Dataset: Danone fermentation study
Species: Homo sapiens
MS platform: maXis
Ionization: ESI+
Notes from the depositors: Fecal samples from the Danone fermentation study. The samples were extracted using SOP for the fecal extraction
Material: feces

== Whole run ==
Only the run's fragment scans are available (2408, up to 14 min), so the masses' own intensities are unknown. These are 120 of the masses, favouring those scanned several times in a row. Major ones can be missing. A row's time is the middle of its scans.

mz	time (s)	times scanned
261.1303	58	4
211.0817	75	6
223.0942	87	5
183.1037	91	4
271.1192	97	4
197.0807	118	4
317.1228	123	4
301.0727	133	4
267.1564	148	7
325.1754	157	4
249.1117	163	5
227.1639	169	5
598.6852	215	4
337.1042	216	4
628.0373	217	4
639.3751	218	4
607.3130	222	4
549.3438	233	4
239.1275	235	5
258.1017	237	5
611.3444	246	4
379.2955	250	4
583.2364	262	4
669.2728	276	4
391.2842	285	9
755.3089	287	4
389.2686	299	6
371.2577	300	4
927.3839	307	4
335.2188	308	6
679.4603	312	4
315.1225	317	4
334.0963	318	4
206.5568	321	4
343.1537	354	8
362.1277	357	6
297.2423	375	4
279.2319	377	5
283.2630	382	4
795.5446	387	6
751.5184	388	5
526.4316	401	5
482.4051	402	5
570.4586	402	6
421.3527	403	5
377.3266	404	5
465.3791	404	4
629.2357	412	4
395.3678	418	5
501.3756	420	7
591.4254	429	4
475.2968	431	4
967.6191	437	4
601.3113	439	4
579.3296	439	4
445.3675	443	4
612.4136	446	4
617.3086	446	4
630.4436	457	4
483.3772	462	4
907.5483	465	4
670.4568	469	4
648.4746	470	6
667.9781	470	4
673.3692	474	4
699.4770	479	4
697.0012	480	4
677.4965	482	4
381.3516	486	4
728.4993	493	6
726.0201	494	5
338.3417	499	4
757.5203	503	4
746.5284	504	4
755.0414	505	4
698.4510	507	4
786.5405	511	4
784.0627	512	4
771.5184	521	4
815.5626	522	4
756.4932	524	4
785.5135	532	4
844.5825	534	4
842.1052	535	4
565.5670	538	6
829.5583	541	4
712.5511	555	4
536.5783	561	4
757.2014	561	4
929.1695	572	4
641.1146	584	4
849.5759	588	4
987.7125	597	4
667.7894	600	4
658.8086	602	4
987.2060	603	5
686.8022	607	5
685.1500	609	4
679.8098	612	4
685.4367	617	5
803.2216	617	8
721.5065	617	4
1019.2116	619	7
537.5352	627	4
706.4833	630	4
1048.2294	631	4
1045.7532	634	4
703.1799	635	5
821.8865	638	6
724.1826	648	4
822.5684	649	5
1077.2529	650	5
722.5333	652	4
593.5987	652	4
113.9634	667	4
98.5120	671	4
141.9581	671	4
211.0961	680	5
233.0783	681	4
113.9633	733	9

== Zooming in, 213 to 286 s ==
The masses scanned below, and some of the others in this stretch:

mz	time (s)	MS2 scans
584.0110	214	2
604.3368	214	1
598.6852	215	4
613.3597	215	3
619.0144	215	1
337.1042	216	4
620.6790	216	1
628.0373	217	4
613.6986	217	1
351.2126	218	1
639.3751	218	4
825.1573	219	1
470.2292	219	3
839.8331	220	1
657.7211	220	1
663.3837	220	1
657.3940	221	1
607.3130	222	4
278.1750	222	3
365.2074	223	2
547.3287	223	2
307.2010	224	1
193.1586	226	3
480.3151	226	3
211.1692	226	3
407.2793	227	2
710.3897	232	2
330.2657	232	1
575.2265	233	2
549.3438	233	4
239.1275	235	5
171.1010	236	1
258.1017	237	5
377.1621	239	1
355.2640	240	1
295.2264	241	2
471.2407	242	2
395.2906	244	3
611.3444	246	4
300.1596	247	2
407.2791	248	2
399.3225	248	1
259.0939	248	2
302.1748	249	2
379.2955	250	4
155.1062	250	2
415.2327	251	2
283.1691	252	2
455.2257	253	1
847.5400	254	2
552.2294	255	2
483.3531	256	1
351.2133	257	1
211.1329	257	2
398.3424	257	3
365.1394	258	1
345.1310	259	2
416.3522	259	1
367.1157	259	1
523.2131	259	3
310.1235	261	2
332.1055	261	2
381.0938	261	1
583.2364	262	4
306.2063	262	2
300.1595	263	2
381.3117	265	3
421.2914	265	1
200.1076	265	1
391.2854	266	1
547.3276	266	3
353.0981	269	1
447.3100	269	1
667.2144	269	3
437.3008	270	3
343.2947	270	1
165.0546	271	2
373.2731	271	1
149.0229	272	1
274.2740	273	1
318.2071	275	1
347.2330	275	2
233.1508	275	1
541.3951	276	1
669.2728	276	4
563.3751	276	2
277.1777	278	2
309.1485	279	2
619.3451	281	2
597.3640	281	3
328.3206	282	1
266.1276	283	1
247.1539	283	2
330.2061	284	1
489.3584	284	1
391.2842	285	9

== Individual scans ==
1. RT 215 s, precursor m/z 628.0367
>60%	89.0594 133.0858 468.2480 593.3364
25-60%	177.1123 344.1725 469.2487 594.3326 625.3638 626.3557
Fragments with one fitting formula: 133.0858 C6H13O3+, 89.0594 C4H9O2+. Formula: undetermined. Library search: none.

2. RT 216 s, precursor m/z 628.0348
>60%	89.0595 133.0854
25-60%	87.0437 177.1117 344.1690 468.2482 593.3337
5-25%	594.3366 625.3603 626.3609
Fragments with one fitting formula: 89.0595 C4H9O2+, 87.0437 C4H7O2+. Formula: undetermined. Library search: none.

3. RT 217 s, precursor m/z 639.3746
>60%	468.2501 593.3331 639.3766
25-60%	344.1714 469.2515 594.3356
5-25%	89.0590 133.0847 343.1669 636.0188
Ion C35H51N4O7+, likely [M+H]+ of C35H50N4O7; structure open.
Peak formulas, by exact mass:
639.3766: C35H51N4O7+ (precursor)
593.3331: C33H45N4O6+ (loss of C2H6O)
344.1714: C16H26NO7+
343.1669: C22H21N3O+•

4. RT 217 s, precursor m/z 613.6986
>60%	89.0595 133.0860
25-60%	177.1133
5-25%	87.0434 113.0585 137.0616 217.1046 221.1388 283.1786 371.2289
Fragments with one fitting formula: 133.0860 C6H13O3+, 89.0595 C4H9O2+, 87.0434 C4H7O2+. Formula: undetermined. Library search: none.

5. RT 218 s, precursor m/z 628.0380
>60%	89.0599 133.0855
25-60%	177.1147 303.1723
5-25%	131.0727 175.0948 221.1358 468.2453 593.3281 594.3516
Fragments with one fitting formula: 89.0599 C4H9O2+. Formula: undetermined. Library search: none.

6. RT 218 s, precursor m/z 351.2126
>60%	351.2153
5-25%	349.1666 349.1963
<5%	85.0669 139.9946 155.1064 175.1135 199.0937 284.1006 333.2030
Best ion formula, uncertain: C18H32NaO5+. A better scan would help confirm this.

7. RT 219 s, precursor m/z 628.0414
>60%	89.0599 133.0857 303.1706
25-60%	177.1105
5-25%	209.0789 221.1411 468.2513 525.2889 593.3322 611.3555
Fragments with one fitting formula: 133.0857 C6H13O3+, 89.0599 C4H9O2+. Formula: undetermined. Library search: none.

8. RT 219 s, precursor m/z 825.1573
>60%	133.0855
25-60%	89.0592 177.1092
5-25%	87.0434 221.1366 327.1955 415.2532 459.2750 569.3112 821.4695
Fragments with one fitting formula: 89.0592 C4H9O2+, 87.0434 C4H7O2+. Formula: undetermined. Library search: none.

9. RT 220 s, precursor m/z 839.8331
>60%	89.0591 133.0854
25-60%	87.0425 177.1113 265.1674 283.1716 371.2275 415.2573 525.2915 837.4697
Fragments with one fitting formula: 89.0591 C4H9O2+. Formula: undetermined. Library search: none.

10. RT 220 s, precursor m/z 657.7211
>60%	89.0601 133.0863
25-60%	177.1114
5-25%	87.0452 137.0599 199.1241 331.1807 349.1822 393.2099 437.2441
Fragments with one fitting formula: 133.0863 C6H13O3+, 89.0601 C4H9O2+. Formula: undetermined. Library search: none.

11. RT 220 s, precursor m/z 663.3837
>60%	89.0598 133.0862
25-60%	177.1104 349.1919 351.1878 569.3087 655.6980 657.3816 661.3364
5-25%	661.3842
Fragments with one fitting formula: 133.0862 C6H13O3+, 89.0598 C4H9O2+. Formula: undetermined. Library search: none.

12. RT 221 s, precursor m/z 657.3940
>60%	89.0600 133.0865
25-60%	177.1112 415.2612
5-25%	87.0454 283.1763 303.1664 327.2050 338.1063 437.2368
Fragments with one fitting formula: 133.0865 C6H13O3+, 89.0600 C4H9O2+. Formula: undetermined. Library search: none.

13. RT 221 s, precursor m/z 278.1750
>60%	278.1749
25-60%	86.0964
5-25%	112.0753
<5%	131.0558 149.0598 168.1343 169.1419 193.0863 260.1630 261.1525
Likely O=C(CCCCc1ccc(O)c(O)c1)N1CCCCC1 (C16H23NO3, [M+H]+).
Peak formulas, by exact mass:
278.1749: C16H24NO3+ (precursor)
260.1630: C16H22NO2+ (loss of H2O)
193.0863: C11H13O3+ (piece *C(=O)CCCCc1ccc(O)c(O)c1)
149.0598: C9H9O2+
112.0753: C6H10NO+ (piece *C(=O)N1CCCCC1)
86.0964: C5H12N+ (piece *N1CCCCC1)
Chance of each structure for C16H23NO3 [M+H]+:
O=C(CCCCc1ccc(O)c(O)c1)N1CCCCC1 (0.74)
something else (0.26)

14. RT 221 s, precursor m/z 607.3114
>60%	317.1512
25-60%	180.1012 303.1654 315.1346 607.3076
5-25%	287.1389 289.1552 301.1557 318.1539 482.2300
Ion C33H43N4O7+, likely [M+H]+ of C33H42N4O7; structure open.
Peak formulas, by exact mass:
607.3076: C33H43N4O7+ (precursor)
317.1512: C20H19N3O+•
315.1346: C17H19N2O4+
303.1654: C12H23N4O5+
301.1557: C17H21N2O3+
289.1552: C16H21N2O3+
287.1389: C16H19N2O3+
180.1012: C10H14NO2+
Chance of each structure for C33H42N4O7 [M+H]+:
C=CC1=C(C)C(Cc2[nH]c(Cc3[nH]c(C=C4NC(=O)C(C)C4CC)c(C)c3CCC(=O)O)c(CC(O)C(=O)O)c2C)NC1=O (0.08)
C=CC1=C(C)C(Cc2[nH]c(Cc3[nH]c(C=C4NC(=O)C(C)C4CCO)c(C)c3CCC(=O)O)c(CCC(=O)O)c2C)NC1=O (0.04)
C=CC1=C(C)C(Cc2[nH]c(Cc3[nH]c(C=C4NC(=O)C(C)C4C(C)O)c(C)c3CCC(=O)O)c(CCC(=O)O)c2C)NC1=O (0.04)
CC=C1C(=O)NC(Cc2[nH]c(Cc3[nH]c(C=C4NC(=O)C(C)C4CC)c(C)c3CCC(=O)O)c(CCC(=O)O)c2C)C1=CO (0.03)
something else (0.81)

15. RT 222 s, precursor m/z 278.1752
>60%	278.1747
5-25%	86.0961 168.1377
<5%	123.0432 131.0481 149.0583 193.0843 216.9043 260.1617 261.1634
Ion C16H24NO3+, likely [M+H]+ of C16H23NO3; structure open. A better scan would help confirm this.
Peak formulas, by exact mass:
278.1747: C16H24NO3+ (precursor)
168.1377: C10H18NO+
131.0481: C9H7O+
123.0432: C7H7O2+
86.0961: C5H12N+
Chance of each structure for C16H23NO3 [M+H]+:
O=C(CCCCc1ccc(O)c(O)c1)N1CCCCC1 (0.17)
something else (0.83)

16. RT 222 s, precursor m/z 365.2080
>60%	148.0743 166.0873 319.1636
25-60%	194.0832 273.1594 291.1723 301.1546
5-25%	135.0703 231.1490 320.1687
Best ion formula, uncertain: C19H29N2O5+.
Peak formulas, by exact mass:
319.1636: C17H23N2O4+ (loss of C2H6O)
301.1546: C17H21N2O3+
273.1594: C16H21N2O2+ (loss of C3H8O3)
231.1490: C14H19N2O+
194.0832: C13H10N2+•

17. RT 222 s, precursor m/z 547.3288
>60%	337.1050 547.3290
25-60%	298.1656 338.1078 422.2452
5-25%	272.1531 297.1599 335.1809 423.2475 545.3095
Best ion formula, uncertain: C32H43N4O4+. A better scan would help confirm this.
Peak formulas, by exact mass:
547.3290: C32H43N4O4+ (precursor)
337.1050: C18H15N3O4+•
297.1599: C18H21N2O2+

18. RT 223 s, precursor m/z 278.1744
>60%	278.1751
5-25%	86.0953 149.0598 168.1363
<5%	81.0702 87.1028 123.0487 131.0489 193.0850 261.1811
The ion is C16H24NO3+.

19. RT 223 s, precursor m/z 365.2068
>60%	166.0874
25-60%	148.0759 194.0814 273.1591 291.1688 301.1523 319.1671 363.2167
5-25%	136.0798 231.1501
Best ion formula, uncertain: C19H29N2O5+. A better scan would help confirm this.

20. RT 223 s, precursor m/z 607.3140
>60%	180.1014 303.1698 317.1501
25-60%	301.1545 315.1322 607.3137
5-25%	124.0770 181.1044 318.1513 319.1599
Ion C33H43N4O7+, likely [M+H]+ of C33H42N4O7; structure open.
Peak formulas, by exact mass:
607.3137: C33H43N4O7+ (precursor)
319.1599: C12H23N4O6+
317.1501: C17H21N2O4+
315.1322: C17H19N2O4+
303.1698: C17H23N2O3+
301.1545: C17H21N2O3+
180.1014: C10H14NO2+

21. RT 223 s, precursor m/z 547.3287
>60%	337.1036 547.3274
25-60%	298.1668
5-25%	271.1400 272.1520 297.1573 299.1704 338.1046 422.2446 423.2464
Best ion formula, uncertain: C32H43N4O4+. A better scan would help confirm this.
Peak formulas, by exact mass:
547.3274: C32H43N4O4+ (precursor)
337.1036: C18H15N3O4+•
298.1668: C18H22N2O2+•
272.1520: C16H20N2O2+•
271.1400: C11H19N4O4+

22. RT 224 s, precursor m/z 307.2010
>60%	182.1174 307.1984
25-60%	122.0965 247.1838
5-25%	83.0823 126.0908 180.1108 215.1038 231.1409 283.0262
Fragments with one fitting formula: 122.0965 C8H12N+. Tentative formulas, best first: C17H27N2O3+, score 0.14. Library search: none.

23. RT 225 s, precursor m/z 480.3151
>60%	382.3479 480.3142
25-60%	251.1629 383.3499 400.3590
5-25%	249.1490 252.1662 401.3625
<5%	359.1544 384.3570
Best ion formula, uncertain: C27H46NO4S+. A better scan would help confirm this.
Peak formulas, by exact mass:
480.3142: C27H46NO4S+ (precursor)
400.3590: C27H46NO+ (loss of SO3)
382.3479: C27H44N+ (loss of H2O4S)
251.1629: C15H23O3+
249.1490: C15H21O3+

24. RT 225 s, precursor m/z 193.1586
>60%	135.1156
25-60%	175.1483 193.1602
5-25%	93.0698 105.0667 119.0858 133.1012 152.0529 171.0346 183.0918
The ion is C13H21O+. A better scan would help confirm this.

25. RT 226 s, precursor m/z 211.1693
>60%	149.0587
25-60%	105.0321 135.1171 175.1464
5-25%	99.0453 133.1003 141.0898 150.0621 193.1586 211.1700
The ion is C13H23O2+. A better scan would help confirm this.

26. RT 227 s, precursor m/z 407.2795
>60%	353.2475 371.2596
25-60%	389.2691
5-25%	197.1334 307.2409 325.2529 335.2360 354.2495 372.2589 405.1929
The ion is C24H39O5+. A better scan would help confirm this.
Peak formulas, by exact mass:
389.2691: C24H37O4+ (loss of H2O)
353.2475: C24H33O2+ (loss of 3 H2O)
335.2360: C24H31O+
325.2529: C23H33O+
307.2409: C23H31+
Chance of each structure:
3-alpha-7-beta-12-keto, CC(CCC(=O)O)C1CCC2C3C(O)CC4CC(O)CCC4(C)C3CC(=O)C12C as [M+H]+ (0.07)
3alpha,12beta-Dihydroxy-11-oxo-5beta-cholan-24-oic Acid, CC(CCC(=O)O)C1CCC2C3CCC4CC(O)CCC4(C)C3C(=O)C(O)C12C as [M+H]+ (0.07)
CC(CCC(=O)O)C1CCC2C3C(O)C(O)C4CC(O)CCC4(C)C3CC(O)C12C as [M+H-H2O]+ (0.03)
7-Ketodeoxycholic acid, CC(CCC(=O)O)C1CCC2C3C(=O)CC4CC(O)CCC4(C)C3CC(O)C12C as [M+H]+ (0.03)
something else (0.80)

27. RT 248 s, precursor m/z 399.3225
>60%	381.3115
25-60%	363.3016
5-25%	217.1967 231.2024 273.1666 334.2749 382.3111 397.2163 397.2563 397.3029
Best ion formula, uncertain: C22H43N2O4+.
Peak formulas, by exact mass:
381.3115: C22H41N2O3+ (loss of H2O)
363.3016: C22H39N2O2+ (loss of 2 H2O)
334.2749: C21H36NO2+

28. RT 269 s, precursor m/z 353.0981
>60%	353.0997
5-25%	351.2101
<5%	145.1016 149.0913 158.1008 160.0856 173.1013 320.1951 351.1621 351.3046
Best ion formula, uncertain: C18H18NaO6+. A better scan would help confirm this.

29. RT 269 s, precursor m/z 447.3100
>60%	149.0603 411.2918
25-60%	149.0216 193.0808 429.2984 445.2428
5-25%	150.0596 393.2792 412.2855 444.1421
The ion is C27H43O5+. Some main peaks are unassigned, so the spectrum may be mixed.

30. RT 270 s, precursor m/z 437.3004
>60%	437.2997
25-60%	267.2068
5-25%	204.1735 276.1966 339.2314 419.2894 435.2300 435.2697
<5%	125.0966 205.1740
Neutral losses: H2O to 419.2894. Fragments with one fitting formula: 125.0966 C8H13O+. Formula: undetermined. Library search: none.

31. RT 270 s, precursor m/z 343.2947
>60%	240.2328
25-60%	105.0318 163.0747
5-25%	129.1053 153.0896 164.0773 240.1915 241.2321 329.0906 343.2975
Best ion formula, uncertain: C19H39N2O3+. A better scan would help confirm this.
Peak formulas, by exact mass:
343.2975: C19H39N2O3+ (precursor)
240.2328: C15H30NO+
163.0747: C10H11O2+

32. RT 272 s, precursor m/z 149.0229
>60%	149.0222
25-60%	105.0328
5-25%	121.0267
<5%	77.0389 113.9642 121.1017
The ion is C8H5O3+. A better scan would help confirm this.
Peak formulas, by exact mass:
149.0222: C8H5O3+ (precursor)
105.0328: C7H5O+ (loss of CO2)
77.0389: C6H5+ (loss of C2O3)

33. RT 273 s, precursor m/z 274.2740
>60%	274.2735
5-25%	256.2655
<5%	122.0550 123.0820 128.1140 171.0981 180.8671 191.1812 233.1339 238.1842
Best ion formula, uncertain: C16H36NO2+.

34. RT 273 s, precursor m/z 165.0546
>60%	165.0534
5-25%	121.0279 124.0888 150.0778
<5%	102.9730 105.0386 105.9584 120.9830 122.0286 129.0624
The ion is C9H9O3+. A better scan would help confirm this.

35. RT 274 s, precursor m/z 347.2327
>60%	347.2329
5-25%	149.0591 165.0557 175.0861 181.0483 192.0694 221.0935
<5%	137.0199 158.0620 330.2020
Ion C20H31N2O3+, likely [M+H]+ of C20H30N2O3; structure open.

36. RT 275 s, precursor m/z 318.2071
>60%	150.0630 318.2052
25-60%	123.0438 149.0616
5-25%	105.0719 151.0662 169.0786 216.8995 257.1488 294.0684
Best ion formula, uncertain: C19H28NO3+.

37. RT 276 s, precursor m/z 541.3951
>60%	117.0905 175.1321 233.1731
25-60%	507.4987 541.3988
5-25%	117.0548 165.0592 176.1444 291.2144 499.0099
Likely PPG (9), CC(O)COC(C)COC(C)COC(C)COC(C)COC(C)COC(C)COC(C)COC(C)CO (C27H56O10, [M+H]+). Some main peaks are unassigned, so the spectrum may be mixed.

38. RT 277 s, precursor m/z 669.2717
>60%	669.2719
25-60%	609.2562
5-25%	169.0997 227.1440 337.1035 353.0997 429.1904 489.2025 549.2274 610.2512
Best ion formula, uncertain: C30H46NaO15+. A better scan would help confirm this.
Peak formulas, by exact mass:
669.2719: C30H46NaO15+ (precursor)
609.2562: C30H41O13+
549.2274: C26H38NaO11+
227.1440: C16H19O+

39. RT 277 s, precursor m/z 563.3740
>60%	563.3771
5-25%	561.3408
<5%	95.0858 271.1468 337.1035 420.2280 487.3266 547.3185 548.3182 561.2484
Elutes with scan 37, and together they fit one molecule, C27H56O10, as [M+H]+ there and [M+Na]+ here. That would make the ion C27H56NaO10+.

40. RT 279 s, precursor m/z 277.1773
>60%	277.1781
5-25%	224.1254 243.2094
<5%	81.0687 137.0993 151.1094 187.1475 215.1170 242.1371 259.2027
Best ion formula, uncertain: C15H26NaO3+.

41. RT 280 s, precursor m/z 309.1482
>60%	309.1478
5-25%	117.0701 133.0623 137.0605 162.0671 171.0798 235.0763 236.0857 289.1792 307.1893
The ion is C20H21O3+.

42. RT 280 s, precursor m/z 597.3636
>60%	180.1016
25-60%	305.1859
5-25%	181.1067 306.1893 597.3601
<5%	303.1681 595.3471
Likely Stercobilinogen, CCC1C(=O)NC(Cc2[nH]c(Cc3[nH]c(CC4NC(=O)C(C)C4CC)c(C)c3CCC(=O)O)c(CCC(=O)O)c2C)C1C (C33H48N4O6, [M+H]+).
Peak formulas, by exact mass:
597.3601: C33H49N4O6+ (precursor)
305.1859: C17H25N2O3+
180.1016: C10H14NO2+
Chance of each structure for C33H48N4O6 [M+H]+:
Stercobilinogen, CCC1C(=O)NC(Cc2[nH]c(Cc3[nH]c(CC4NC(=O)C(C)C4CC)c(C)c3CCC(=O)O)c(CCC(=O)O)c2C)C1C (0.72)
something else (0.28)

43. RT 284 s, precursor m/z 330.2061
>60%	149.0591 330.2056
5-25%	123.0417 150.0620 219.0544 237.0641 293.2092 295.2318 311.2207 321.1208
The ion is C20H28NO3+.
Peak formulas, by exact mass:
330.2056: C20H28NO3+ (precursor)
149.0591: C9H9O2+

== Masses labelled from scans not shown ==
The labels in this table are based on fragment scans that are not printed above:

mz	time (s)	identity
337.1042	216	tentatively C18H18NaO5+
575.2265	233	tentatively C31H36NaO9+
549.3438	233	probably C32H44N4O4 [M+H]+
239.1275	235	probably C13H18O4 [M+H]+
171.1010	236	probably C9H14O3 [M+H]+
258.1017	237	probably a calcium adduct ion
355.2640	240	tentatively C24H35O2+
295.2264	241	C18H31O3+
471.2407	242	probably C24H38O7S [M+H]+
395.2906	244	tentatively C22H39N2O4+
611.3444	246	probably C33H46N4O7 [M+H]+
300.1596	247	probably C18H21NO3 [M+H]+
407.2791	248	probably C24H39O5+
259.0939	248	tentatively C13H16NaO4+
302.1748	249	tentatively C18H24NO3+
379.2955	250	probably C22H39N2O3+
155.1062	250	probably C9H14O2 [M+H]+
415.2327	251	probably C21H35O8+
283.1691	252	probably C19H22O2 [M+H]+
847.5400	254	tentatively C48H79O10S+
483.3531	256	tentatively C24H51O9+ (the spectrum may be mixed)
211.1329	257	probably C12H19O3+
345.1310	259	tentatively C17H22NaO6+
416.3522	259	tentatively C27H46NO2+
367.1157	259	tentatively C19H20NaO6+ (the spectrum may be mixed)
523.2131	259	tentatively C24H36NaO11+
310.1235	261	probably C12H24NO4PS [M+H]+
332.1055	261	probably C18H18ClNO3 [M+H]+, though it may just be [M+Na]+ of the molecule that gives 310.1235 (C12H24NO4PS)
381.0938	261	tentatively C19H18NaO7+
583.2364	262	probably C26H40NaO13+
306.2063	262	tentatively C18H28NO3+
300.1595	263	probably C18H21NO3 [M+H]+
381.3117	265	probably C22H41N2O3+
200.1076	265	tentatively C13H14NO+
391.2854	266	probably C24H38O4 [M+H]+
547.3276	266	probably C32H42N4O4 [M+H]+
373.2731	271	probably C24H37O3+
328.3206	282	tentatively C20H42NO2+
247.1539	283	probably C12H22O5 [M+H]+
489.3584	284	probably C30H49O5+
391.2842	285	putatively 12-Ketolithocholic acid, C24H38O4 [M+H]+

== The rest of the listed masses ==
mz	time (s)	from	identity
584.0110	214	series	likely a PEG-type polymer or detergent, in a series 44.026 Da apart in neutral mass
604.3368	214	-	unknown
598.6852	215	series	likely a PEG-type polymer or detergent, in a series 44.026 Da apart in neutral mass
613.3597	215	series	likely a PEG-type polymer or detergent, in a series 44.026 Da apart in neutral mass
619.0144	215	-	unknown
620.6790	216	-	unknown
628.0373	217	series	likely a PEG-type polymer or detergent, in a series 44.026 Da apart in neutral mass
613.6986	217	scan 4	unknown
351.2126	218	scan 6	tentatively C18H32NaO5+
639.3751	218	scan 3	probably C35H50N4O7 [M+H]+
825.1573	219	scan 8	unknown
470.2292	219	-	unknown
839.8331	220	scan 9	unknown
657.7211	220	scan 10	unknown
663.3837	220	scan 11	unknown
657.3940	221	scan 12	unknown
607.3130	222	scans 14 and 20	probably C33H42N4O7 [M+H]+
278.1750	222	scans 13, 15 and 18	likely O=C(CCCCc1ccc(O)c(O)c1)N1CCCCC1, C16H23NO3 [M+H]+
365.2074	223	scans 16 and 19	tentatively C19H29N2O5+
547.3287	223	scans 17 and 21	tentatively C32H43N4O4+
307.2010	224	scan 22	unknown
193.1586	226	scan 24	probably C13H21O+
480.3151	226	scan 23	tentatively C27H46NO4S+
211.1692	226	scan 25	probably C13H23O2+
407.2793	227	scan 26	probably C24H39O5+
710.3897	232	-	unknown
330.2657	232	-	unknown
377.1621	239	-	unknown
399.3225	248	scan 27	tentatively C22H43N2O4+
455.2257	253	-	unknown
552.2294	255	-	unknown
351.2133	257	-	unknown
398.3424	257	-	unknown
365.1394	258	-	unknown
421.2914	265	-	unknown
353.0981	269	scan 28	tentatively C18H18NaO6+
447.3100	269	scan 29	probably C27H43O5+ (the spectrum may be mixed)
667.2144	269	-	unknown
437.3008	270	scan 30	unknown
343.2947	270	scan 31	tentatively C19H39N2O3+
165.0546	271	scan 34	probably C9H9O3+
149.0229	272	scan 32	probably C8H5O3+
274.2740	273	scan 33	tentatively C16H36NO2+
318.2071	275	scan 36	tentatively C19H28NO3+
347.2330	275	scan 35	probably C20H30N2O3 [M+H]+
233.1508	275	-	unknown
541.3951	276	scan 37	likely PPG (9), C27H56O10 [M+H]+ (the spectrum may be mixed), usually a lab contaminant
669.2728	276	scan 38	tentatively C30H46NaO15+
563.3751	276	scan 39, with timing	probably [M+Na]+ of the molecule that gives 541.3951 (likely PPG (9)), usually a lab contaminant
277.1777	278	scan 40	tentatively C15H26NaO3+
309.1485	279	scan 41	probably C20H21O3+
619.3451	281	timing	probably [M+Na]+ of the molecule that gives 597.3640 (likely Stercobilinogen)
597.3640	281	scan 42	likely Stercobilinogen, C33H48N4O6 [M+H]+
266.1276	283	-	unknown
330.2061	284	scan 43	C20H28NO3+

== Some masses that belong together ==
- At 276 s, 2 masses probably come from one molecule, likely PPG (9) (C27H56O10), usually a lab contaminant: 541.3951 [M+H]+ and 563.3751 [M+Na]+.
- At 281 s, 2 masses probably come from one molecule, likely Stercobilinogen (C33H48N4O6): 597.3640 [M+H]+ and 619.3451 [M+Na]+.